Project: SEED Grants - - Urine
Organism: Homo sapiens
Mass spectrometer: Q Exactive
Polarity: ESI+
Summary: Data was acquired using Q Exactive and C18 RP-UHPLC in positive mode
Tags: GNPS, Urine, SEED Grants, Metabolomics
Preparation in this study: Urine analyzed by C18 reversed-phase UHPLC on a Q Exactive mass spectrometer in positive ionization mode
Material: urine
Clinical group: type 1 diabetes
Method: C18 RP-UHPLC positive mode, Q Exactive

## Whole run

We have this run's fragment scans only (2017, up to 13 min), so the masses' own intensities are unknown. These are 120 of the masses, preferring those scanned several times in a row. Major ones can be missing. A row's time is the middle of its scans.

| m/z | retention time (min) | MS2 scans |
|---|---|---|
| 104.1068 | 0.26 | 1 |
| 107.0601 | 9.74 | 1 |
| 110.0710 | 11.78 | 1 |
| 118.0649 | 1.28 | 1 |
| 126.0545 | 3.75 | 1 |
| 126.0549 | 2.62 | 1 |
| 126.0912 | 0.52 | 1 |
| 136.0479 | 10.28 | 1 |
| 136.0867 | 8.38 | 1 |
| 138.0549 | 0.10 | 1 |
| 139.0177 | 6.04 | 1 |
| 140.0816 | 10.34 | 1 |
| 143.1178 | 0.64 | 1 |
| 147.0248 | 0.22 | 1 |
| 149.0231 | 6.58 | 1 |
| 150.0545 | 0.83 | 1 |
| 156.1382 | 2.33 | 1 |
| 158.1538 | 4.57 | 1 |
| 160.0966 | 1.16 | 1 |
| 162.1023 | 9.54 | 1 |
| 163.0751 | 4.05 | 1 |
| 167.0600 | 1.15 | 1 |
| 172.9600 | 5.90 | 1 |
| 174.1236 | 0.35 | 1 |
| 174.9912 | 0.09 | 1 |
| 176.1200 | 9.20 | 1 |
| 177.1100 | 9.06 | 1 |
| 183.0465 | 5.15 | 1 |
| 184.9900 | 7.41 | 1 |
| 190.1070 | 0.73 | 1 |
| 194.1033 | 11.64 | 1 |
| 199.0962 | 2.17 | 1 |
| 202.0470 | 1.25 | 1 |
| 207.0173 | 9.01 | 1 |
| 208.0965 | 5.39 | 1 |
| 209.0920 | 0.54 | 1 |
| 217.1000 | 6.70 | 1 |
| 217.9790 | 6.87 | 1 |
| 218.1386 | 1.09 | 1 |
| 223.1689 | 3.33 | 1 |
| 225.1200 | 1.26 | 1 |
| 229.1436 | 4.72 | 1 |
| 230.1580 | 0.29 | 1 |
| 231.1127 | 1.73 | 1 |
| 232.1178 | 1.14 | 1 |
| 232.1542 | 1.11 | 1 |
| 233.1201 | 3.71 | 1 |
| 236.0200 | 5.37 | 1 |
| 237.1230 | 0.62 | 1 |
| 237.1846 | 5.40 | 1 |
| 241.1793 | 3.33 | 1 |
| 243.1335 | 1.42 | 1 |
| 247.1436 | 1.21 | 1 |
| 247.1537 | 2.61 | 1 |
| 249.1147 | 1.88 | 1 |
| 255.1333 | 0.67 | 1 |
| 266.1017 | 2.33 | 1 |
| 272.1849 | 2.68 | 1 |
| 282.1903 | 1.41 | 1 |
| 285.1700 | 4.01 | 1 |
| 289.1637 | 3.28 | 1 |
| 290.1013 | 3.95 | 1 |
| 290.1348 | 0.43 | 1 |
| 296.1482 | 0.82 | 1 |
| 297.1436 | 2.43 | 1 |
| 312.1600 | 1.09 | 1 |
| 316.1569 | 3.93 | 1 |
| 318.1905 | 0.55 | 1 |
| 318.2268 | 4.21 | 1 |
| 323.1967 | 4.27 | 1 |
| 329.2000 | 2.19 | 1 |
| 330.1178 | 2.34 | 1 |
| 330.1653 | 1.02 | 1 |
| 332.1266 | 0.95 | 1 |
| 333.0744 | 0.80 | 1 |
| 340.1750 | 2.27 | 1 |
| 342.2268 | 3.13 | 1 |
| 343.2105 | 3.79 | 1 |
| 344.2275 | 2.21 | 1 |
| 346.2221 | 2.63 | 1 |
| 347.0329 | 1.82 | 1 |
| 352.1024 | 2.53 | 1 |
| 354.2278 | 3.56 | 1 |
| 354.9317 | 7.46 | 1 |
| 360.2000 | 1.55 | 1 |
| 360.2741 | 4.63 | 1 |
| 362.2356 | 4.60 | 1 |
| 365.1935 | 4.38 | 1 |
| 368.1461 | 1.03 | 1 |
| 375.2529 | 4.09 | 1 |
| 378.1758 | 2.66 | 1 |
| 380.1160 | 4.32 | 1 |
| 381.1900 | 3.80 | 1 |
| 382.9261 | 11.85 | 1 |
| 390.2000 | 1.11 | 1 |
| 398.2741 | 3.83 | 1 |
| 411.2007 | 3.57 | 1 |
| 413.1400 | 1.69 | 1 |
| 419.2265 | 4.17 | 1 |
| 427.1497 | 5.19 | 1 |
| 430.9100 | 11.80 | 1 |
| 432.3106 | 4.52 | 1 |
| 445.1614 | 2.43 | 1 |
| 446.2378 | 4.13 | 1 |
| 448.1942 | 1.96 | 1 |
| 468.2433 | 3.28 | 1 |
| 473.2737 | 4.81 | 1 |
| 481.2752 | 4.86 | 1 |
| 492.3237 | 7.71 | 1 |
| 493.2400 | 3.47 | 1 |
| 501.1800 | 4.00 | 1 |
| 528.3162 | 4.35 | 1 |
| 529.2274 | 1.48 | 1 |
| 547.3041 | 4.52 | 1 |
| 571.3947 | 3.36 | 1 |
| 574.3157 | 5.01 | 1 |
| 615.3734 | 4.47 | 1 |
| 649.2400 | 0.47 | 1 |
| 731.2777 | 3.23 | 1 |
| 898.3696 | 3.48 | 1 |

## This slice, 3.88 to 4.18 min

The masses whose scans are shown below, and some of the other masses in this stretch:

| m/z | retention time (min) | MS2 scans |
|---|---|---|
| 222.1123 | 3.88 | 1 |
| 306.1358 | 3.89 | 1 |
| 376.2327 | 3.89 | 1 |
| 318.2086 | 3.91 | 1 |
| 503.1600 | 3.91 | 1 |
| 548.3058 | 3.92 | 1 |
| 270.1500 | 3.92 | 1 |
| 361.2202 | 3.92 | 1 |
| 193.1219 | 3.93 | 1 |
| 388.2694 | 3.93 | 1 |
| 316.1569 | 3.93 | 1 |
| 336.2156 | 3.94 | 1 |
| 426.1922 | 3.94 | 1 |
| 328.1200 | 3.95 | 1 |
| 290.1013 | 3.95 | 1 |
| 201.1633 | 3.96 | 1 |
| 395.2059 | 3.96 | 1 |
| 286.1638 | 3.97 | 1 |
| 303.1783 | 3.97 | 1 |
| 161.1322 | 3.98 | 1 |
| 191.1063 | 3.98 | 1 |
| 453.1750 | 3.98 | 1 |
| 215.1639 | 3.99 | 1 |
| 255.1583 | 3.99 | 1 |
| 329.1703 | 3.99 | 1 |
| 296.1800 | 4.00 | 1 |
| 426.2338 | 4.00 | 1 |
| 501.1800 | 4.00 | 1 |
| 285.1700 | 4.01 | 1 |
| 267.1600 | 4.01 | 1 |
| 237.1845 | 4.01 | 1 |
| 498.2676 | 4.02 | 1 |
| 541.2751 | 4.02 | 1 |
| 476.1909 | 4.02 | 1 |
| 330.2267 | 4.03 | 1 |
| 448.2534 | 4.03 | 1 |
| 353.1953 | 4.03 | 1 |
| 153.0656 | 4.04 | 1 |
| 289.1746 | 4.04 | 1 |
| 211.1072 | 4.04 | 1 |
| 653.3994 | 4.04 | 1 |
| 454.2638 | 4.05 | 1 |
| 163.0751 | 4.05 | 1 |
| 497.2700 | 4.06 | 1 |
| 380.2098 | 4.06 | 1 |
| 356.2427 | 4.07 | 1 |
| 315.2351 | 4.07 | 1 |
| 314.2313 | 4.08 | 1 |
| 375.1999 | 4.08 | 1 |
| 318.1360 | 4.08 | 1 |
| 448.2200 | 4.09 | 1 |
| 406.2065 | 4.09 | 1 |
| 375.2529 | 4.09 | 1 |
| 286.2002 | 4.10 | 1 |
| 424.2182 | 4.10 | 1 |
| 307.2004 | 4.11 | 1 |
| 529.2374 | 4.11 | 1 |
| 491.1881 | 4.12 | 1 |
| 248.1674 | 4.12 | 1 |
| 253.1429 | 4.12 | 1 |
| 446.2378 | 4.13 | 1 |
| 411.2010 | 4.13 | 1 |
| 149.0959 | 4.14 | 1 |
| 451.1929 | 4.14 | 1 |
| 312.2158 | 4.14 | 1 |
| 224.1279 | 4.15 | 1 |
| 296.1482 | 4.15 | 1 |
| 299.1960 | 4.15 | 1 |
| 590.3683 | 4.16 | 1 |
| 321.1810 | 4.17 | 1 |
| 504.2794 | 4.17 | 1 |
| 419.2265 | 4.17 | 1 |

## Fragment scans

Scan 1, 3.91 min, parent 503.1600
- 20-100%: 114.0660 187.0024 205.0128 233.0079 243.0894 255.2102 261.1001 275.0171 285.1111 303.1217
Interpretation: Low-mass fragments fit 114.0660 C4H8N3O+.

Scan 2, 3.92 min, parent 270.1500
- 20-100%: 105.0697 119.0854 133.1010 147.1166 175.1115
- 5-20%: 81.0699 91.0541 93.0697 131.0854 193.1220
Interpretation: Tentative composition C17H20NO2+. Another ion of the same compound would help confirm this. Estimated probability 0.66.
Assigned peaks:
- 193.1220 = C12H17O2+ (C5H3N lost)
- 175.1115 = C12H15O+ (C5H5NO lost)
- 147.1166 = C11H15+ (C6H5NO2 lost)
- 133.1010 = C10H13+ (C7H7NO2 lost)
- 131.0854 = C10H11+ (C7H9NO2 lost)
- 119.0854 = C9H11+ (C8H9NO2 lost)
- 105.0697 = C8H9+ (C9H11NO2 lost)
- 93.0697 = C7H9+ (C10H11NO2 lost)
- 91.0541 = C7H7+ (C10H13NO2 lost)
- 81.0699 = C6H9+ (C11H11NO2 lost)

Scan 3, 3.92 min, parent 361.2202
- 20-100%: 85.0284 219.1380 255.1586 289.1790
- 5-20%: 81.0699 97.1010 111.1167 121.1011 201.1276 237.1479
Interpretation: Tentative composition C18H33O7+. This scan alone may not settle the call. Estimated probability 0.89.
Assigned peaks:
- 289.1790 = C18H25O3+
- 255.1586 = C14H23O4+ (C4H10O3 lost)
- 121.1011 = C9H13+
- 111.1167 = C8H15+
- 97.1010 = C7H13+
- 85.0284 = C4H5O2+
- 81.0699 = C6H9+

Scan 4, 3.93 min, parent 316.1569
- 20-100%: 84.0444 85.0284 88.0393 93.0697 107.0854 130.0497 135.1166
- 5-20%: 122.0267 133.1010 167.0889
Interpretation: Tentative composition C15H26NO4S+. The call may need more than this one scan. Estimated probability 0.51.
Assigned peaks:
- 167.0889 = C10H15S+ (C5H11NO4 lost)
- 135.1166 = C10H15+ (C5H11NO4S lost)
- 133.1010 = C10H13+ (C5H13NO4S lost)
- 130.0497 = C5H8NO3+ (C10H18OS lost)
- 122.0267 = C3H8NO2S+ (C12H18O2 lost)
- 107.0854 = C8H11+
- 93.0697 = C7H9+
- 88.0393 = C3H6NO2+
- 85.0284 = C4H5O2+
- 84.0444 = C4H6NO+

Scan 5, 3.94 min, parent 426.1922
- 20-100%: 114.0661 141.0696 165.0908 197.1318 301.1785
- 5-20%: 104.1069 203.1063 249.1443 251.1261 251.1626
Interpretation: Tentative composition C21H32NO6S+. This scan alone may not settle the call. Estimated probability 0.80.
Assigned peaks:
- 301.1785 = C19H25O3+ (C2H7NO3S lost)
- 203.1063 = C13H15O2+
- 197.1318 = C15H17+
- 165.0908 = C10H13O2+
- 141.0696 = C11H9+
- 104.1069 = C5H14NO+

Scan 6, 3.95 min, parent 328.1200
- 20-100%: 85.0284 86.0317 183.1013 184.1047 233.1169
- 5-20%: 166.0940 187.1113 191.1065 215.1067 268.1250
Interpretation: Tentative composition C15H22NO5S+. This scan alone may not settle the call. Estimated probability 0.82.
Assigned peaks:
- 233.1169 = C14H17O3+ (CH5NO2S lost)
- 215.1067 = C14H15O2+
- 191.1065 = C12H15O2+ (C3H7NO3S lost)
- 187.1113 = C13H15O+ (C2H7NO4S lost)
- 183.1013 = C10H15O3+ (C5H7NO2S lost)
- 85.0284 = C4H5O2+

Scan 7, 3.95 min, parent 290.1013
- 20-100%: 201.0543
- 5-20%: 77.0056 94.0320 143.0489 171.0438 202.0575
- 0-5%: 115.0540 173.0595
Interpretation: Tentative composition C15H16NO5+. Estimated probability 0.75. Class: Carboxylic acids and derivatives.
Assigned peaks:
- 201.0543 = C12H9O3+ (C3H7NO2 lost)
- 173.0595 = C11H9O2+ (C4H7NO3 lost)
- 171.0438 = C11H7O2+ (C4H9NO3 lost)
- 143.0489 = C10H7O+ (C5H9NO4 lost)
- 115.0540 = C9H7+ (C6H9NO5 lost)

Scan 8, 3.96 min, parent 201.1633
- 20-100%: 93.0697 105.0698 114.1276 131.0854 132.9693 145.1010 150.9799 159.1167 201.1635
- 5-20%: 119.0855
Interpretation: Composition C15H21+; not identified further. Estimated probability 0.98.
Assigned peaks:
- 201.1635 = precursor
- 159.1167 = C12H15+ (C3H6 lost)
- 145.1010 = C11H13+ (C4H8 lost)
- 131.0854 = C10H11+ (C5H10 lost)
- 119.0855 = C9H11+ (C6H10 lost)
- 105.0698 = C8H9+ (C7H12 lost)
- 93.0697 = C7H9+ (C8H12 lost)

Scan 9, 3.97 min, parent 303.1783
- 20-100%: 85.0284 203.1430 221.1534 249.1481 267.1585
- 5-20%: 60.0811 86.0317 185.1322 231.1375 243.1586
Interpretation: Tentative composition C15H27O6+. Another ion of the same compound would help confirm this. Estimated probability 0.50.
Assigned peaks:
- 267.1585 = C15H23O4+ (2 H2O lost)
- 249.1481 = C15H21O3+ (3 H2O lost)
- 243.1586 = C13H23O4+ (C2H4O2 lost)
- 231.1375 = C15H19O2+
- 221.1534 = C14H21O2+
- 203.1430 = C14H19O+
- 185.1322 = C14H17+
- 85.0284 = C4H5O2+

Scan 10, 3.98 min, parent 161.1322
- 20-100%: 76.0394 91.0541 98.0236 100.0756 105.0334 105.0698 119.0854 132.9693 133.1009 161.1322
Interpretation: Composition C12H17+; not identified further. This scan alone may not settle the call. Some main peaks are unassigned, so the spectrum may be mixed.

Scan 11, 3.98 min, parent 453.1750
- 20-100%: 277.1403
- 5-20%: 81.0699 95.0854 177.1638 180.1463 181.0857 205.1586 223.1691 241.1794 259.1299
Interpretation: Composition C22H29O10+; not identified further. This scan alone may not settle the call. Some main peaks are unassigned, so the spectrum may be mixed.

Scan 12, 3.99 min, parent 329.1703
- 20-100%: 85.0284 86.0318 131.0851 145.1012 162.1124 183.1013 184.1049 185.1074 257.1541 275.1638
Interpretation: Low-mass fragments fit 162.1124 C7H16NO3+, 145.1012 C11H13+, 131.0851 C10H11+, 85.0284 C4H5O2+.

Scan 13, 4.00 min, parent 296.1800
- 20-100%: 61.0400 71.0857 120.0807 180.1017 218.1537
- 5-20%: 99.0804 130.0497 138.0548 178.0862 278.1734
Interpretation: Low-mass fragments fit 120.0807 C8H10N+, 99.0804 C6H11O+, 71.0857 C5H11+. Often a marker: 120.0807 (phenylalanine immonium); isomers are possible.

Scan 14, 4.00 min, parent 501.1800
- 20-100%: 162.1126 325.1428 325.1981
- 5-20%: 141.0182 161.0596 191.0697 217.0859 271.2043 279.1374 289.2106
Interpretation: Low-mass fragments fit 162.1126 C7H16NO3+.

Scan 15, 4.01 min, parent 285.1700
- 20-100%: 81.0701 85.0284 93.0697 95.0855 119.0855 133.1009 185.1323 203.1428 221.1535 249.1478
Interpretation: Tentative composition C15H25O5+. Estimated probability 0.78.
Assigned peaks:
- 249.1478 = C15H21O3+ (2 H2O lost)
- 221.1535 = C14H21O2+ (CH2O2 + H2O lost)
- 203.1428 = C14H19O+
- 185.1323 = C14H17+
- 133.1009 = C10H13+ (C5H12O5 lost)
- 119.0855 = C9H11+ (C6H14O5 lost)
- 95.0855 = C7H11+ (C8H14O5 lost)
- 93.0697 = C7H9+ (C8H16O5 lost)
- 85.0284 = C4H5O2+
- 81.0701 = C6H9+

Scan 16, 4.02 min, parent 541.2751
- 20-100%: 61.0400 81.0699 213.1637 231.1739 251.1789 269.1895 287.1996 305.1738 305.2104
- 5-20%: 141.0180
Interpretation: Low-mass fragments fit 81.0699 C6H9+. Formula candidates: C26H41N2O10+, score 0.35; C27H45N2O5S2+, score 0.09.

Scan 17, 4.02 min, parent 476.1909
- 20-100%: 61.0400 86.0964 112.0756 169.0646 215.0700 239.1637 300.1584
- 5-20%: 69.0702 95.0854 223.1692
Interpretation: Tentative composition C24H30NO9+. Estimated probability 0.59.
Assigned peaks:
- 300.1584 = C18H22NO3+ (C6H8O6 lost)
- 239.1637 = C14H23O3+
- 223.1692 = C14H23O2+
- 215.0700 = C13H11O3+
- 169.0646 = C12H9O+
- 112.0756 = C6H10NO+
- 95.0854 = C7H11+
- 86.0964 = C5H12N+
- 69.0702 = C5H9+

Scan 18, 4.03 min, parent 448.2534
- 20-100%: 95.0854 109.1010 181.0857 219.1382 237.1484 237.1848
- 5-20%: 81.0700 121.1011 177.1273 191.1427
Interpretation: Likely formula C21H34O9 ([M+NH4]+, ion C21H38NO9+). Estimated probability 0.81.
Assigned peaks:
- 237.1848 = C15H25O2+
- 237.1484 = C14H21O3+
- 219.1382 = C14H19O2+
- 191.1427 = C13H19O+
- 181.0857 = C10H13O3+
- 177.1273 = C12H17O+
- 121.1011 = C9H13+
- 109.1010 = C8H13+
- 95.0854 = C7H11+
- 81.0700 = C6H9+

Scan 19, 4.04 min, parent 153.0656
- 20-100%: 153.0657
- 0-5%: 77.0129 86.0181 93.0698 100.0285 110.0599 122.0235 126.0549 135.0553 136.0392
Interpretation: Likely N1-Methyl-2-pyridone-5-carboxamide, Cn1cc(C(N)=O)ccc1=O (C7H8N2O2, [M+H]+). Estimated probability 0.85.
Assigned peaks:
- 153.0657 = precursor
- 136.0392 = C7H6NO2+ (NH3 lost)
- 135.0553 = C7H7N2O+ (H2O lost)
- 126.0549 = C6H8NO2+ (HCN lost)
- 122.0235 = C6H4NO2+ (CH5N lost)
- 110.0599 = C6H8NO+ (HNCO lost)
- 77.0129 = C4HN2+ (C3H8O2 lost)
Chance of each structure for C7H8N2O2 [M+H]+:
- N1-Methyl-2-pyridone-5-carboxamide, Cn1cc(C(N)=O)ccc1=O: 0.85
- none of these: 0.15

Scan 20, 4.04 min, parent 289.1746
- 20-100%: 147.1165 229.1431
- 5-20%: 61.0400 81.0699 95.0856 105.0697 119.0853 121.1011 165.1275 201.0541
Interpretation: Tentative composition C13H25N2O5+. The call may need more than this one scan. Estimated probability 0.56.
Assigned peaks:
- 229.1431 = C12H21O4+ (CH4N2O lost)
- 165.1275 = C11H17O+ (C2H8N2O4 lost)
- 147.1165 = C11H15+
- 121.1011 = C9H13+ (C4H12N2O5 lost)
- 119.0853 = C9H11+
- 105.0697 = C8H9+
- 95.0856 = C7H11+ (C6H14N2O5 lost)
- 81.0699 = C6H9+

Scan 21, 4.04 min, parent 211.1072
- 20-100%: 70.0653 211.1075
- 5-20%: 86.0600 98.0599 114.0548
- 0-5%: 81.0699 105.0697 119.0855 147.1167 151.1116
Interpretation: [M+H]+ of C10H14N2O3; a weak lead is Cyclic-Pro-hyp, O=C1C2CC(O)CN2C(=O)C2CCCN12 or something close to it. Estimated probability 0.57. Class: Carboxylic acids and derivatives.
Assigned peaks:
- 211.1075 = precursor
- 119.0855 = C9H11+ (CH4N2O3 lost)
- 114.0548 = C5H8NO2+ (C5H7NO lost)
- 105.0697 = C8H9+ (C2H6N2O3 lost)
- 98.0599 = C5H8NO+ (C5H7NO2 lost)
- 86.0600 = C4H8NO+ (C6H7NO2 lost)
- 81.0699 = C6H9+ (C4H6N2O3 lost)
- 70.0653 = C4H8N+ (C6H7NO3 lost)

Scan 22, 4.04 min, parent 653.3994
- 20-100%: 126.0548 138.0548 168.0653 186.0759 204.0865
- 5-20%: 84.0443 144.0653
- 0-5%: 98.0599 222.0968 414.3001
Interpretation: [M+H]+ of C34H56N2O10; a weak lead is CC(=O)NC1C(OC2CCC3(C)C(C2)CC(O)C2C3CCC3(C)C(C(C)CCC(=O)NCC(=O)O)CCC23)OC(CO)C(O)C1O or something close to it. Estimated probability 0.51. Class: Steroids and steroid derivatives.
Assigned peaks:
- 414.3001 = C26H40NO3+
- 222.0968 = C8H16NO6+
- 204.0865 = C8H14NO5+
- 186.0759 = C8H12NO4+
- 168.0653 = C8H10NO3+
- 144.0653 = C6H10NO3+
- 138.0548 = C7H8NO2+
- 126.0548 = C6H8NO2+
- 84.0443 = C4H6NO+

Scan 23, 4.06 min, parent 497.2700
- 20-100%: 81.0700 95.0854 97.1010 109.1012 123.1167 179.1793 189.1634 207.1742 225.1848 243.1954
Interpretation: Low-mass fragments fit 123.1167 C9H15+, 109.1012 C8H13+, 97.1010 C7H13+, 95.0854 C7H11+, 81.0700 C6H9+. Formula candidates: C21H41N2O11+, score 0.28.

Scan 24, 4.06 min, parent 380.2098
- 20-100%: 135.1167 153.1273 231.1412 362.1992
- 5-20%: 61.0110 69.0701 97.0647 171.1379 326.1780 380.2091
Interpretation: Tentative composition C17H34NO6S+. Estimated probability 0.58.
Assigned peaks:
- 380.2091 = precursor
- 362.1992 = C17H32NO5S+ (H2O lost)
- 326.1780 = C17H28NO3S+ (3 H2O lost)
- 231.1412 = C12H23O2S+ (C5H11NO4 lost)
- 171.1379 = C10H19O2+
- 153.1273 = C10H17O+
- 135.1167 = C10H15+
- 97.0647 = C6H9O+
- 69.0701 = C5H9+
- 61.0110 = C2H5S+

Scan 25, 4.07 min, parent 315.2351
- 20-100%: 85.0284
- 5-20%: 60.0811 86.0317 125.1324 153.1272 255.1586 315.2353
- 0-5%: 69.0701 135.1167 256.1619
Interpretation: Tentative composition C17H32NO4+. Estimated probability 0.89. Class: Fatty Acyls. What was isolated is the M+1 isotope of that ion.

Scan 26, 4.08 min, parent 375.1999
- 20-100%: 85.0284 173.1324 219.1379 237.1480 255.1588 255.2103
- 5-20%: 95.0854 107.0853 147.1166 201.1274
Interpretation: Likely formula C18H30O8 ([M+H]+, ion C18H31O8+). Estimated probability 0.79.
Assigned peaks:
- 255.1588 = C14H23O4+ (C4H8O4 lost)
- 237.1480 = C14H21O3+ (C4H10O5 lost)
- 201.1274 = C14H17O+
- 173.1324 = C13H17+
- 147.1166 = C11H15+
- 107.0853 = C8H11+
- 95.0854 = C7H11+
- 85.0284 = C4H5O2+

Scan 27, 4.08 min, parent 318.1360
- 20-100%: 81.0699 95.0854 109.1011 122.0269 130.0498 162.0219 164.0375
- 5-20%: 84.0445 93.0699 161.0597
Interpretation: Tentative composition C14H24NO5S+. Estimated probability 0.53.
Assigned peaks:
- 164.0375 = C5H10NO3S+ (C9H14O2 lost)
- 162.0219 = C5H8NO3S+ (C9H16O2 lost)
- 161.0597 = C10H9O2+
- 130.0498 = C5H8NO3+ (C9H16O2S lost)
- 122.0269 = C3H8NO2S+ (C11H16O3 lost)
- 109.1011 = C8H13+
- 95.0854 = C7H11+
- 93.0699 = C7H9+
- 84.0445 = C4H6NO+
- 81.0699 = C6H9+

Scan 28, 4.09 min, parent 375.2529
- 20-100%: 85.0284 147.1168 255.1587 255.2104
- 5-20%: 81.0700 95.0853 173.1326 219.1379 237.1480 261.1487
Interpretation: Tentative composition C23H35O4+. Estimated probability 0.83.
Assigned peaks:
- 261.1487 = C16H21O3+ (C7H14O lost)
- 255.2104 = C19H27+ (C4H8O4 lost)
- 255.1587 = C14H23O4+ (C9H12 lost)
- 237.1480 = C14H21O3+ (C9H14O lost)
- 219.1379 = C14H19O2+ (C9H16O2 lost)
- 173.1326 = C13H17+
- 147.1168 = C11H15+
- 95.0853 = C7H11+
- 85.0284 = C4H5O2+
- 81.0700 = C6H9+

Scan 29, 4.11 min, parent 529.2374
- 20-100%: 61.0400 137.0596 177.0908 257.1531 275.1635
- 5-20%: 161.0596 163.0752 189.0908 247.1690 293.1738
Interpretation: Formula candidates: C24H37N2O11+, score 0.20.

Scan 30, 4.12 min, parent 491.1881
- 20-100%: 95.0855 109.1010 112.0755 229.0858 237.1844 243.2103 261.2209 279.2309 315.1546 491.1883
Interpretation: Likely formula C23H32O10 ([M+Na]+, ion C23H32NaO10+). Another ion of the same compound would help confirm this. Estimated probability 0.91.
Assigned peaks:
- 491.1883 = precursor
- 261.2209 = C18H29O+
- 243.2103 = C18H27+
- 237.1844 = C15H25O2+
- 229.0858 = C14H13O3+
- 109.1010 = C8H13+
- 95.0855 = C7H11+

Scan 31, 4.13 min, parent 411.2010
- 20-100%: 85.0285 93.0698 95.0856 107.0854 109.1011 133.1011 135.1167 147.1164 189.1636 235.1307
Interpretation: Tentative composition C21H31O8+. Estimated probability 0.81.
Assigned peaks:
- 189.1636 = C14H21+
- 147.1164 = C11H15+
- 135.1167 = C10H15+
- 133.1011 = C10H13+
- 109.1011 = C8H13+
- 107.0854 = C8H11+
- 95.0856 = C7H11+
- 93.0698 = C7H9+
- 85.0285 = C4H5O2+

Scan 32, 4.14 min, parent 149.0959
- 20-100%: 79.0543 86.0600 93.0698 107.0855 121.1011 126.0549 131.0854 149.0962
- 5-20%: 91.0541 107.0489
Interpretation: Composition C10H13O+; not identified further. May be an in-source fragment. Estimated probability 1.00.
Assigned peaks:
- 149.0962 = precursor
- 131.0854 = C10H11+ (H2O lost)
- 121.1011 = C9H13+ (CO lost)
- 107.0855 = C8H11+ (C2H2O lost)
- 107.0489 = C7H7O+ (C3H6 lost)
- 93.0698 = C7H9+ (C3H4O lost)
- 91.0541 = C7H7+ (C3H6O lost)
- 79.0543 = C6H7+ (C4H6O lost)

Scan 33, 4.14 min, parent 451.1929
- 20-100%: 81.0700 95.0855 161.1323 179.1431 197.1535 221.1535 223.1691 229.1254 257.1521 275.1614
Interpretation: Likely formula C21H32O9 ([M+Na]+, ion C21H32NaO9+). Estimated probability 0.90.
Assigned peaks:
- 275.1614 = C15H24NaO3+ (C6H8O6 lost)
- 223.1691 = C14H23O2+
- 221.1535 = C14H21O2+
- 197.1535 = C12H21O2+
- 179.1431 = C12H19O+
- 161.1323 = C12H17+
- 95.0855 = C7H11+
- 81.0700 = C6H9+

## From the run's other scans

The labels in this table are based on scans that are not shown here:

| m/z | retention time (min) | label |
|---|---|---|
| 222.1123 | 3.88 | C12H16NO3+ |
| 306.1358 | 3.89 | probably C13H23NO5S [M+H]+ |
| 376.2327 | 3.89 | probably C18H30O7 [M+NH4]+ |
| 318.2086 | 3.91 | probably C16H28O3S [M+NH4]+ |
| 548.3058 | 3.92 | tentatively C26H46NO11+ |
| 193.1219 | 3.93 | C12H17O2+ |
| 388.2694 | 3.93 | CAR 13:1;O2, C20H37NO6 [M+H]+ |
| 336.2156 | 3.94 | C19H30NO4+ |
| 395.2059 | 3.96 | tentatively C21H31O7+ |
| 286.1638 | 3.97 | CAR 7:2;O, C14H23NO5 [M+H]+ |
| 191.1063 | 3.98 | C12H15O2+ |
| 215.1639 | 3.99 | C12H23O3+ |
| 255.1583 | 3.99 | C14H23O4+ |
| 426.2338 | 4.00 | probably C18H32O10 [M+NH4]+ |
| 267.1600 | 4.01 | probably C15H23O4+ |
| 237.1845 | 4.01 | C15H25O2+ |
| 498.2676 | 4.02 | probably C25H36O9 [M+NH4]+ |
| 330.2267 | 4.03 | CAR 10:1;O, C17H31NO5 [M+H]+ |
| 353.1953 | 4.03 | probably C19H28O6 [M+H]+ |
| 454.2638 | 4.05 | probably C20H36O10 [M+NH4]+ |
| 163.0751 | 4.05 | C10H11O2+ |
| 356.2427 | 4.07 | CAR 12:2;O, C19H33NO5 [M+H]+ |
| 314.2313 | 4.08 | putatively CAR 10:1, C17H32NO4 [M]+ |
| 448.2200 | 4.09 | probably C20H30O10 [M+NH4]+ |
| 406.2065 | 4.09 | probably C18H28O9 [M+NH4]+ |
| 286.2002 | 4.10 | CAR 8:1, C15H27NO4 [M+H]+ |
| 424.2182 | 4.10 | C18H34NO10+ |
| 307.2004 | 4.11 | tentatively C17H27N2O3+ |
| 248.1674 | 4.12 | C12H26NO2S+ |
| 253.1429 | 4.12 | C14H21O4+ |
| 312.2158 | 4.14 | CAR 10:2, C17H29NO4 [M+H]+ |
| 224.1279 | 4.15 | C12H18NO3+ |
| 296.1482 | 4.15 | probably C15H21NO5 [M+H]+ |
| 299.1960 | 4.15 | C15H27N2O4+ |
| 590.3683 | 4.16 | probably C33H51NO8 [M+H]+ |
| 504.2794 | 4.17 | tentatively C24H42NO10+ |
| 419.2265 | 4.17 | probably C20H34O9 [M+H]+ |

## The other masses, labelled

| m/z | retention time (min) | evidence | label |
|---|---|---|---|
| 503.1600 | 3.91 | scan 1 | no label |
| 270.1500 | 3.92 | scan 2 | tentatively C17H20NO2+ |
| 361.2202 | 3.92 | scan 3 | tentatively C18H33O7+ |
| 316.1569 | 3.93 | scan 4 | tentatively C15H26NO4S+ |
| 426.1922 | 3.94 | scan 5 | tentatively C21H32NO6S+ |
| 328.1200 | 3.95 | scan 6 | tentatively C15H22NO5S+ |
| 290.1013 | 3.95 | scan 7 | tentatively C15H16NO5+ |
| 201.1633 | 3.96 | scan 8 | C15H21+ |
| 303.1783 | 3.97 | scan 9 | tentatively C15H27O6+ |
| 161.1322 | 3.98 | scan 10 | probably C12H17+ (the spectrum may be mixed) |
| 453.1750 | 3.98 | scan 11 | probably C22H29O10+ (the spectrum may be mixed) |
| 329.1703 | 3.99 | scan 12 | no label |
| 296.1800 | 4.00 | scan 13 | no label |
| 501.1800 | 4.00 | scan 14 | no label |
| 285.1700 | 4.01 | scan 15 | tentatively C15H25O5+ |
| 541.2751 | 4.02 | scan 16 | no label |
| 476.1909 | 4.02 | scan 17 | tentatively C24H30NO9+ |
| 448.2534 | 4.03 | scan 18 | probably C21H34O9 [M+NH4]+ |
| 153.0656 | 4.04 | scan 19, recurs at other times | likely N1-Methyl-2-pyridone-5-carboxamide, C7H8N2O2 [M+H]+ (perhaps background, or a peak's tail) |
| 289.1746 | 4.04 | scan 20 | tentatively C13H25N2O5+ |
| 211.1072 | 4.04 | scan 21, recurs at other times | tentatively Cyclic-Pro-hyp or an isomer, C10H14N2O3 [M+H]+ (perhaps background, or a peak's tail) |
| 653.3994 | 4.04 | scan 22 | tentatively CC(=O)NC1C(OC2CCC3(C)C(C2)CC(O)C2C3CCC3(C)C(C(C)CCC(=O)NCC(=O)O)CCC23)OC(CO)C(O)C1O or an isomer, C34H56N2O10 [M+H]+ |
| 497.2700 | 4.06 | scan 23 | no label |
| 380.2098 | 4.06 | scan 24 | tentatively C17H34NO6S+ |
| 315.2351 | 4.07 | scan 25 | perhaps an isotope peak of C17H32NO4+ |
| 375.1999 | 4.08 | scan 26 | probably C18H30O8 [M+H]+ |
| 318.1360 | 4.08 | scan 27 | tentatively C14H24NO5S+ |
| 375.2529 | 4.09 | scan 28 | tentatively C23H35O4+ |
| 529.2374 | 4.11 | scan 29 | no label |
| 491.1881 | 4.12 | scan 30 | probably C23H32O10 [M+Na]+ |
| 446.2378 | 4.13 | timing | probably [M+NH4]+ of the molecule that gives 451.1929 (C21H32O9) |
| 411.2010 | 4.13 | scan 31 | tentatively C21H31O8+ |
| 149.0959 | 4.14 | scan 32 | C10H13O+ |
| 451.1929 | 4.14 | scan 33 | probably C21H32O9 [M+Na]+ |
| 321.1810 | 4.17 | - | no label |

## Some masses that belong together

- At 4.14 min, 2 masses probably come from one molecule, C21H32O9: 451.1929 [M+Na]+ and 446.2378 [M+NH4]+.